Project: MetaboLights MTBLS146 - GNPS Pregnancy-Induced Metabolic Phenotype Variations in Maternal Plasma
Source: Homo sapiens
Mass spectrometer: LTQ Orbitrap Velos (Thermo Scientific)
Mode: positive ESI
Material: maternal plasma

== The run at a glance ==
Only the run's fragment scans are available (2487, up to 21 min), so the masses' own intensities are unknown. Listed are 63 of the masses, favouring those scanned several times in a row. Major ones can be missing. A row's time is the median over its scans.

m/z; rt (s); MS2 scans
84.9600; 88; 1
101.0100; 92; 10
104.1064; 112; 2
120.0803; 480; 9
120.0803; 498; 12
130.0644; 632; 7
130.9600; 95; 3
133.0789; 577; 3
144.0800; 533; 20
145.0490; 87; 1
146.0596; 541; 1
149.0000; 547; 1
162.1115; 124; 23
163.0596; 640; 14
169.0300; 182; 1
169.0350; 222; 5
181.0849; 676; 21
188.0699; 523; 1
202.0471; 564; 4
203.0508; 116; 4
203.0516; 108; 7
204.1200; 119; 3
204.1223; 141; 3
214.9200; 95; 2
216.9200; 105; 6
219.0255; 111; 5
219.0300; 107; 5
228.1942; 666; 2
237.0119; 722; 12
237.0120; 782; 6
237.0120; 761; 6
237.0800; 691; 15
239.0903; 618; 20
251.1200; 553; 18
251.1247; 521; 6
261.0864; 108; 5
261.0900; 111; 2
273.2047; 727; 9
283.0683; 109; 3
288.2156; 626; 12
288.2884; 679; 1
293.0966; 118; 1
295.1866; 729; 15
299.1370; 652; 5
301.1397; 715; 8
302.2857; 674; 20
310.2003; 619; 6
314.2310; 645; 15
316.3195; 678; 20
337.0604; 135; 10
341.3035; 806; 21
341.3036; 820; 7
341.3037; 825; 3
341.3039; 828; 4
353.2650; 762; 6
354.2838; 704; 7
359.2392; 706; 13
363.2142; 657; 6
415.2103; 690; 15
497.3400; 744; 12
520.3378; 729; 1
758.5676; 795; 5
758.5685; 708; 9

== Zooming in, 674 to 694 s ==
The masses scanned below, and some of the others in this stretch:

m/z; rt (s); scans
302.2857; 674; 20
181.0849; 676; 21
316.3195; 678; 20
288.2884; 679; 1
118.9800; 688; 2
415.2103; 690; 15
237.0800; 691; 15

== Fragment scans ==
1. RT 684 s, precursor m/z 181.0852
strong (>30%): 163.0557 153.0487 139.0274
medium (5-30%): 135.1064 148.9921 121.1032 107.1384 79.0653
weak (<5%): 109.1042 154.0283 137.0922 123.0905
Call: Tentative composition C10H13O3+. This scan alone may not settle the call. Much of the strong signal is not assigned to this ion.

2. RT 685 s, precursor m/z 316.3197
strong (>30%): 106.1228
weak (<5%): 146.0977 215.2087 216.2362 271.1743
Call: Tentative composition C19H42NO2+. This scan alone may not settle the call. Much of the strong signal is not assigned to this ion.

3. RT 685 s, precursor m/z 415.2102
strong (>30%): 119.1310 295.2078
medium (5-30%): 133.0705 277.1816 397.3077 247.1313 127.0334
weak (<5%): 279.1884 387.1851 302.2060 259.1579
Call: Tentative composition C24H31O6+. This scan alone may not settle the call. Much of the strong signal is not assigned to this ion.

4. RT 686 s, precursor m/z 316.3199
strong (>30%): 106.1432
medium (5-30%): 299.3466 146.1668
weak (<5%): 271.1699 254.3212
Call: Tentative composition C19H42NO2+. This scan alone may not settle the call. Much of the strong signal is not assigned to this ion.

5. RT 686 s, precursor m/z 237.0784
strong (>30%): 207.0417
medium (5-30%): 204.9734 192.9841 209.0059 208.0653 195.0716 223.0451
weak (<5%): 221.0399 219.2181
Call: Likely siloxane background ion. This scan alone may not settle the call.

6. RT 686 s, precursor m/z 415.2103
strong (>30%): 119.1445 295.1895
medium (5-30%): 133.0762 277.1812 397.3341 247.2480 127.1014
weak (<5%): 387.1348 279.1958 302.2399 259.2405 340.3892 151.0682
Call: Tentative composition C22H32NaO6+. This scan alone may not settle the call. Much of the strong signal is not assigned to this ion.

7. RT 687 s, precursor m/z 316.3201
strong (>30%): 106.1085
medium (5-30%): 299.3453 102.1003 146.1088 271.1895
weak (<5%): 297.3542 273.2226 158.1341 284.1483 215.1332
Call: Tentative composition C19H42NO2+. This scan alone may not settle the call. Much of the strong signal is not assigned to this ion.

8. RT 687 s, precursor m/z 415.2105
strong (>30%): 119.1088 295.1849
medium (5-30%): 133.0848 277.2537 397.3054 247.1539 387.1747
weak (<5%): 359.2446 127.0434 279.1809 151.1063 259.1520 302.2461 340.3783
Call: Tentative composition C22H32NaO6+. This scan alone may not settle the call. Much of the strong signal is not assigned to this ion.

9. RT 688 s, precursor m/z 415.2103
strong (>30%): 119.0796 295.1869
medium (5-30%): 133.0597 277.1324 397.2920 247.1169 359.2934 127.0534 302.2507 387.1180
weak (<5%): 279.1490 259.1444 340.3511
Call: Tentative composition C24H31O6+. This scan alone may not settle the call. Much of the strong signal is not assigned to this ion.

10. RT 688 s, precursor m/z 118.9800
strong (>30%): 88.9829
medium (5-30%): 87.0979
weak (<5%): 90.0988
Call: Likely inorganic or metal-containing ion. This scan alone may not settle the call.

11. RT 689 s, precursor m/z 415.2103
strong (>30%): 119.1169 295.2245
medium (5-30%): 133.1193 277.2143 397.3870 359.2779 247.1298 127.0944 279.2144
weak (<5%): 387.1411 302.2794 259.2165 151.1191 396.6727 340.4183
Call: Tentative composition C24H31O6+. This scan alone may not settle the call. Much of the strong signal is not assigned to this ion.

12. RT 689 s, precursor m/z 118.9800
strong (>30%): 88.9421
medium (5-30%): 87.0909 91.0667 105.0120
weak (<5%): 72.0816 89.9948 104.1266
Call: Likely inorganic or metal-containing ion. This scan alone may not settle the call.

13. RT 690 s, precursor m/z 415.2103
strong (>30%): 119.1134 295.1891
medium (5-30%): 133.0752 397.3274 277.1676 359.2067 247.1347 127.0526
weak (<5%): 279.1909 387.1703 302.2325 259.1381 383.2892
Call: Tentative composition C24H31O6+. This scan alone may not settle the call. Much of the strong signal is not assigned to this ion.

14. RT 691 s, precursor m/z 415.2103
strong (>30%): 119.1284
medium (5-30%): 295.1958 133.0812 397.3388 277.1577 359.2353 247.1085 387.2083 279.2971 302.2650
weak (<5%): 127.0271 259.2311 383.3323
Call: Tentative composition C24H31O6+. This scan alone may not settle the call. Much of the strong signal is not assigned to this ion.

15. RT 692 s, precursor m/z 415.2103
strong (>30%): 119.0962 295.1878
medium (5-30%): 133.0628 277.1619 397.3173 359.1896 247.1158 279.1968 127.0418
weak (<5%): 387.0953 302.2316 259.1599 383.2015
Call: Tentative composition C24H31O6+. This scan alone may not settle the call. Much of the strong signal is not assigned to this ion.

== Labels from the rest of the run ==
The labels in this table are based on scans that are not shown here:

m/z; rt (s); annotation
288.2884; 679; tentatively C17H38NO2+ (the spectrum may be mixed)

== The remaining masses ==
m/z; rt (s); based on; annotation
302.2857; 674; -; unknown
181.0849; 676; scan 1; tentatively C10H13O3+ (the spectrum may be mixed)
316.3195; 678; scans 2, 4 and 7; tentatively C19H42NO2+ (the spectrum may be mixed)
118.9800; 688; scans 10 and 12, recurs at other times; probably an inorganic or metal-containing ion (perhaps background, or a peak's tail)
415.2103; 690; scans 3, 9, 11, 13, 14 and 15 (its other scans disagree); tentatively C24H31O6+ (the spectrum may be mixed)
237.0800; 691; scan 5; probably a siloxane background ion